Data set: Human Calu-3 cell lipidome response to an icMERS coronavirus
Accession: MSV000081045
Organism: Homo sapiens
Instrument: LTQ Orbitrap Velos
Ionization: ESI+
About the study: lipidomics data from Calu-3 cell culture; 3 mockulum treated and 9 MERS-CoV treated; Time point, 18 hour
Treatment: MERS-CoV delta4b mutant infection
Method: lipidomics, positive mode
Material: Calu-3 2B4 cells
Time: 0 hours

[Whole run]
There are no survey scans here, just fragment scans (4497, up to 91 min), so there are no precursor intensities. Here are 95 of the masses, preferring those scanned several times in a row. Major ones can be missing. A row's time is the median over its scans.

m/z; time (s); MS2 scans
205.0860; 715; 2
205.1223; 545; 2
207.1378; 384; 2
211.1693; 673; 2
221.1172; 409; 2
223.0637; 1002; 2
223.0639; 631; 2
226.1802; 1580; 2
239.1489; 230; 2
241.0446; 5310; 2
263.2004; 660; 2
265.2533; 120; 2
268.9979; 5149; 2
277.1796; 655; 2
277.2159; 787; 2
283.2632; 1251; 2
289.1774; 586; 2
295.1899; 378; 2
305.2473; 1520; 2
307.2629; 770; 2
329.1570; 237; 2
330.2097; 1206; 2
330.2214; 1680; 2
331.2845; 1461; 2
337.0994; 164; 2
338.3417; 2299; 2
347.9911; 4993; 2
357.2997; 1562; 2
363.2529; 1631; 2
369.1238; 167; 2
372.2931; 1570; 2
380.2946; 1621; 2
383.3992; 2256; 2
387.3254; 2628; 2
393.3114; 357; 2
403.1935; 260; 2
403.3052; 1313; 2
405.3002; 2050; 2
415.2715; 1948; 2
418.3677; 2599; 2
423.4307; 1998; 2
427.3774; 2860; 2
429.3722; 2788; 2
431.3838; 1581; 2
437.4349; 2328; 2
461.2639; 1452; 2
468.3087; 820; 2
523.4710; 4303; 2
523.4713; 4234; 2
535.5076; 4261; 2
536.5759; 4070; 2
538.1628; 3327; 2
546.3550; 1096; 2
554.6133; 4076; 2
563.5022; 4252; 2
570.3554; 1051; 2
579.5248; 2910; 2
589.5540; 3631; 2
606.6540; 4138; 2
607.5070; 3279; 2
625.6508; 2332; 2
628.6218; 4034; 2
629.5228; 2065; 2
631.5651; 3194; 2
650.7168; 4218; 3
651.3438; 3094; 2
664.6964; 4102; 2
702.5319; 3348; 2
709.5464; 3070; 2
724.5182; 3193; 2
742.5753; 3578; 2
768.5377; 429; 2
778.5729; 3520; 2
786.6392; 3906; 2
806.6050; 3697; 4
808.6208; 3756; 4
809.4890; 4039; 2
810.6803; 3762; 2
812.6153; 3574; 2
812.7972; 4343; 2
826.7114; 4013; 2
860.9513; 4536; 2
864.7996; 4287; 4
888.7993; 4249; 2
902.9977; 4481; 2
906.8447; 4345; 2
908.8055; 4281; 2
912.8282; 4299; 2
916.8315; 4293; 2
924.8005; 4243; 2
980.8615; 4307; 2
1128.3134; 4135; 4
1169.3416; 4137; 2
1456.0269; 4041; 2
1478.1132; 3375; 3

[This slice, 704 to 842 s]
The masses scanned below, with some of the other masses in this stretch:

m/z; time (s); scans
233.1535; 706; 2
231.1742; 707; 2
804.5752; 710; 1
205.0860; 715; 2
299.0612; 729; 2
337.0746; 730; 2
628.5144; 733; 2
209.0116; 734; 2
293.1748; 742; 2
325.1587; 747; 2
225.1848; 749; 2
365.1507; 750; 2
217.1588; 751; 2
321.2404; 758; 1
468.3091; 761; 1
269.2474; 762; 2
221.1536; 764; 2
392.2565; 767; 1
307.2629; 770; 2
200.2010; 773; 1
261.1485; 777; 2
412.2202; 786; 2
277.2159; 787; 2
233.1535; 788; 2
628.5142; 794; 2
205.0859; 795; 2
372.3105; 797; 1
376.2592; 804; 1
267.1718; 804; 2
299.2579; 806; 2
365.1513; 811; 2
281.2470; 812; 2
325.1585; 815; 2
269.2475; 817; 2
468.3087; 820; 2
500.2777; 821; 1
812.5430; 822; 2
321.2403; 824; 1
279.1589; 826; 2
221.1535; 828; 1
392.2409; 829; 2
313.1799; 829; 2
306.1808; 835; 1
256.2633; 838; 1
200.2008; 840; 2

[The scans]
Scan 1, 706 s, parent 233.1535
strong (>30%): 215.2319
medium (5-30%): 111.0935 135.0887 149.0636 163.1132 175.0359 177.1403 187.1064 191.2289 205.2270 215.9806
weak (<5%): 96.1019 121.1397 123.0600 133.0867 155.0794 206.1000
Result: Ion formula C15H21O2+; adduct and structure open. This scan alone may not settle the call. Much of the strong signal is not assigned to this ion.

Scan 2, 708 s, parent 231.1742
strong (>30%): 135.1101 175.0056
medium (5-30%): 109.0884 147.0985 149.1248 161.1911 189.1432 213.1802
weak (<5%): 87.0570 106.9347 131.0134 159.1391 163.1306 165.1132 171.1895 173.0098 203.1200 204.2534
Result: Ion formula C16H23O+; adduct and structure open. This scan alone may not settle the call. Much of the strong signal is not assigned to this ion.

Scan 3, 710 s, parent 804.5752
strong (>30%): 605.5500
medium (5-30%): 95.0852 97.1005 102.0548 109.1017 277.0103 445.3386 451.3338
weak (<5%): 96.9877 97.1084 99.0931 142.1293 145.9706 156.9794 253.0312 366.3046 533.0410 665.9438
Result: C43H83NO10P+; most likely C43H79O10P as [M+NH4]+. No structure assigned. Confidence 0.99.
Chance of each structure for C43H82NO10P [M+H]+: CCCCCCCCC=CCCCCCCCC(=O)OC(COC(=O)CCCCCCCCCCCCCCCCC)COP(=O)(O)OCC(NC)C(=O)O, p=0.10 | PT(18:0/18:1(9Z)), CCCCCCCCC=CCCCCCCCC(=O)OC(COC(=O)CCCCCCCCCCCCCCCCC)COP(=O)(O)OC(C)C(N)C(=O)O, p=0.09 | CCCCCCCCC=CCCCCCCCC(=O)OC(COC(=O)CCCCCCCCCCCCCCCCC)COP(=O)(O)OCCNCC(=O)O, p=0.04 | none of these, p=0.77
Peak assignments: m/z 605.5500 C39H73O4+ (loss of C4H10NO6P) | m/z 451.3338 C27H48O3P+ | m/z 277.0103 C9H10O8P+ | m/z 109.1017 C8H13+ | m/z 97.1005 C7H13+ | m/z 95.0852 C7H11+

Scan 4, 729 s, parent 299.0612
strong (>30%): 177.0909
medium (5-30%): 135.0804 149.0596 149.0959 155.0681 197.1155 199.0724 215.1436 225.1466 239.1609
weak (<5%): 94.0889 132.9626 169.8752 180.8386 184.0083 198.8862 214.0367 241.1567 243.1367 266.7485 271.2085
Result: Candidate ion formulas, none certain: C13H16ClN2O2S+, score 0.14.

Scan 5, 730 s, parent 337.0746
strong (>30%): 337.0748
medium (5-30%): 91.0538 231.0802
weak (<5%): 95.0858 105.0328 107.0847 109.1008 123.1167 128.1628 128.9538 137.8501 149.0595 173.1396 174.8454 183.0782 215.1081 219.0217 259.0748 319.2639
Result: Fragments with one fitting formula: 123.1167 C9H15+, 109.1008 C8H13+, 95.0858 C7H11+, 91.0538 C7H7+. Possible markers: 91.0538 (benzyl or tropylium).

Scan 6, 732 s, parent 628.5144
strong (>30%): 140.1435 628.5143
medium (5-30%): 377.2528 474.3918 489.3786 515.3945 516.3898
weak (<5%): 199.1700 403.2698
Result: Candidate ion formulas, none certain: C36H70NO7+, score 0.86. If C36H70NO7+: peaks explained: 516.3898 C28H54NO7+, 515.3945 C29H55O7+, 489.3786 C27H53O7+, 403.2698 C21H39O7+, 377.2528 C19H37O7+, 140.1435 C9H18N+.

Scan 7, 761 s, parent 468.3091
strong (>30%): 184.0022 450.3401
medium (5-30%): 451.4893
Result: Ion formula probably C22H47NO7P+.

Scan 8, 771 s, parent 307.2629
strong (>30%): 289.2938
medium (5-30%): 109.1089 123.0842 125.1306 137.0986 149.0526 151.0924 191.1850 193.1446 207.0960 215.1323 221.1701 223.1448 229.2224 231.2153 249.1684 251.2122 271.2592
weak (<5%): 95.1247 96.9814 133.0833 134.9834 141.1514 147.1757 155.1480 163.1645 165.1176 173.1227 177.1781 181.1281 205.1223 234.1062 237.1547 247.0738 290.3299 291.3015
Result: Ion formula C20H35O2+; adduct and structure open. This scan alone may not settle the call. Much of the strong signal is not assigned to this ion.

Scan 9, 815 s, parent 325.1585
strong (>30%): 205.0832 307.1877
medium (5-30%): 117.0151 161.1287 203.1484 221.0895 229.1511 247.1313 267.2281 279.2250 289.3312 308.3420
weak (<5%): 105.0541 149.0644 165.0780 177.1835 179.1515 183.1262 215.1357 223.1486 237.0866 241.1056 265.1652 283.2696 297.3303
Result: Ion formula C24H21O+; adduct and structure open. This scan alone may not settle the call. Much of the strong signal is not assigned to this ion.

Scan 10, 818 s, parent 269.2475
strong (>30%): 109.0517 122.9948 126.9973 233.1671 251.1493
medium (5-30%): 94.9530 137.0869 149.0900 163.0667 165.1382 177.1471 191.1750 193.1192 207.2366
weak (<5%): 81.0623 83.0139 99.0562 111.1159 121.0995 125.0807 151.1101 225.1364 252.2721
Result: Ion formula C17H33O2+; adduct and structure open. This scan alone may not settle the call. Much of the strong signal is not assigned to this ion.

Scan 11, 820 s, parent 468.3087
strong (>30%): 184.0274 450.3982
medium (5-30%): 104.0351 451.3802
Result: Ion formula C22H47NO7P+; adduct and structure open. This scan alone may not settle the call. Much of the strong signal is not assigned to this ion.

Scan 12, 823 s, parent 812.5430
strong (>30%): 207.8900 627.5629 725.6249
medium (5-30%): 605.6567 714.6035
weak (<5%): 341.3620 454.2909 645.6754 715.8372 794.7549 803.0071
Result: Ion formula probably C44H79NO10P+. Much of the strong signal is not assigned to this ion.

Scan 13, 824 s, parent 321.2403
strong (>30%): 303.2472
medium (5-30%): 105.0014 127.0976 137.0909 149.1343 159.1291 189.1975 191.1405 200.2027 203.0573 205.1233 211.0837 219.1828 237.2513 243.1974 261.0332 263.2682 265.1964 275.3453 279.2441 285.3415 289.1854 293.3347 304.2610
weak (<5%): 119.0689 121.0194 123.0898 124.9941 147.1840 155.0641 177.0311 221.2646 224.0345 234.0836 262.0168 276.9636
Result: Ion formula probably C18H34NaO3+. This ion alone may not settle the call. Much of the strong signal is not assigned to this ion.

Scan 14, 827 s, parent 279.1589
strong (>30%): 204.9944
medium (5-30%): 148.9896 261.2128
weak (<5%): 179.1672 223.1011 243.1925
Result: Ion formula C16H23O4+; adduct and structure open. This scan alone may not settle the call. Much of the strong signal is not assigned to this ion.

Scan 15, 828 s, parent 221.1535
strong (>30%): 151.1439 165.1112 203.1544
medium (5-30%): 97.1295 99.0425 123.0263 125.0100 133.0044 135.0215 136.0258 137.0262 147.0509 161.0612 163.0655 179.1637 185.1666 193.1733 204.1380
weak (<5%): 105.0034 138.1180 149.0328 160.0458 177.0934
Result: Ion formula C14H21O2+; adduct and structure open. This scan alone may not settle the call. Much of the strong signal is not assigned to this ion.

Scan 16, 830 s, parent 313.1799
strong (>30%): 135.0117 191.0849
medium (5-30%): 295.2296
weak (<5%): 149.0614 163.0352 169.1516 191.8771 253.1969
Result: Ion formula C20H25O3+; adduct and structure open. This scan alone may not settle the call. Much of the strong signal is not assigned to this ion.

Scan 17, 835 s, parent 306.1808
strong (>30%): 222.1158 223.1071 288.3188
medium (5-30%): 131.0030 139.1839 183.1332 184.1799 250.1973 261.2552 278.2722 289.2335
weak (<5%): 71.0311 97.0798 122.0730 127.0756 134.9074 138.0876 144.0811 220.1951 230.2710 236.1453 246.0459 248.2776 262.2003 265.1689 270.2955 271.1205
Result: Ion formula probably C16H24N3O3+. This scan alone may not settle the call. Confidence 0.73.
Peak assignments: m/z 223.1071 C11H15N2O3+ (loss of C5H9N) | m/z 222.1158 C15H14N2+•

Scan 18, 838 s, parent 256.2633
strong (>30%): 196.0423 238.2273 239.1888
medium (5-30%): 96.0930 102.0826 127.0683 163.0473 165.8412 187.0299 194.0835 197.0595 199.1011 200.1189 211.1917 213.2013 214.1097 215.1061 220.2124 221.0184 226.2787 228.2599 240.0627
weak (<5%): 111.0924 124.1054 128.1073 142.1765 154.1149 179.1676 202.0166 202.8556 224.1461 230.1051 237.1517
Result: Ion formula probably C16H34NO+. Much of the strong signal is not assigned to this ion.

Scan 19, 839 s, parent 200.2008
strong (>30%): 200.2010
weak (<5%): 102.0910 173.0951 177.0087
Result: C12H26NO+; most likely C12H25NO as [M+H]+. No structure assigned.

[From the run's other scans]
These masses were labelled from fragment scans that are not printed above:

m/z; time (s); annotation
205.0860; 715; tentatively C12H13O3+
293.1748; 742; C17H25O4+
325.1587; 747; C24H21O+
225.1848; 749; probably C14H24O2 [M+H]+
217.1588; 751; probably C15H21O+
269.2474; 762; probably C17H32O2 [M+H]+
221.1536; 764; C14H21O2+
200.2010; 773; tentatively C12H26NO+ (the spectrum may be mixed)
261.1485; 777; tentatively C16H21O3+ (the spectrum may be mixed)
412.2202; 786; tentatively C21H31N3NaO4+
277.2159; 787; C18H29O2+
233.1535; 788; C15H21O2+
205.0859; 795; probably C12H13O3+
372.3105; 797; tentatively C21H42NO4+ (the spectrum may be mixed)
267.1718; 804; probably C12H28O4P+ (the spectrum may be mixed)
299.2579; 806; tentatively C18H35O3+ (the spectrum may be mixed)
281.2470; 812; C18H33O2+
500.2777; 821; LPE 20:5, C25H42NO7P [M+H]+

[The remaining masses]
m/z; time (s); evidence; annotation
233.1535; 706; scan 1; probably C15H21O2+ (the spectrum may be mixed)
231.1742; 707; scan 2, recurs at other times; probably C16H23O+ (the spectrum may be mixed) (perhaps background, or a peak's tail)
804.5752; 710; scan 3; probably C43H79O10P [M+NH4]+
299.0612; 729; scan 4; unassigned
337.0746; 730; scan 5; unassigned
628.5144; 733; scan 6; unassigned
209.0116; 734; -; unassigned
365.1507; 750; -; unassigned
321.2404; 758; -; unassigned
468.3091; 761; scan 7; tentatively C22H47NO7P+
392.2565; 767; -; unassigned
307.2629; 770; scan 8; probably C20H35O2+ (the spectrum may be mixed)
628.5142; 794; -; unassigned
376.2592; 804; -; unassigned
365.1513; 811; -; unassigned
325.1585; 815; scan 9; probably C24H21O+ (the spectrum may be mixed)
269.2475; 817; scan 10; probably C17H33O2+ (the spectrum may be mixed)
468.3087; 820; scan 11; probably C22H47NO7P+ (the spectrum may be mixed)
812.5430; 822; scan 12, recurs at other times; tentatively C44H79NO10P+ (the spectrum may be mixed) (perhaps background, or a peak's tail)
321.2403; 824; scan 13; tentatively C18H34NaO3+ (the spectrum may be mixed)
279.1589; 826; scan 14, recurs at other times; probably C16H23O4+ (the spectrum may be mixed) (perhaps background, or a peak's tail)
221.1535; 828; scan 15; probably C14H21O2+ (the spectrum may be mixed)
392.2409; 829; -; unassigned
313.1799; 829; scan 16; probably C20H25O3+ (the spectrum may be mixed)
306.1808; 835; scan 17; tentatively C16H24N3O3+
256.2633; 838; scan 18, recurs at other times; tentatively C16H34NO+ (the spectrum may be mixed) (perhaps background, or a peak's tail)
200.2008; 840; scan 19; probably C12H25NO [M+H]+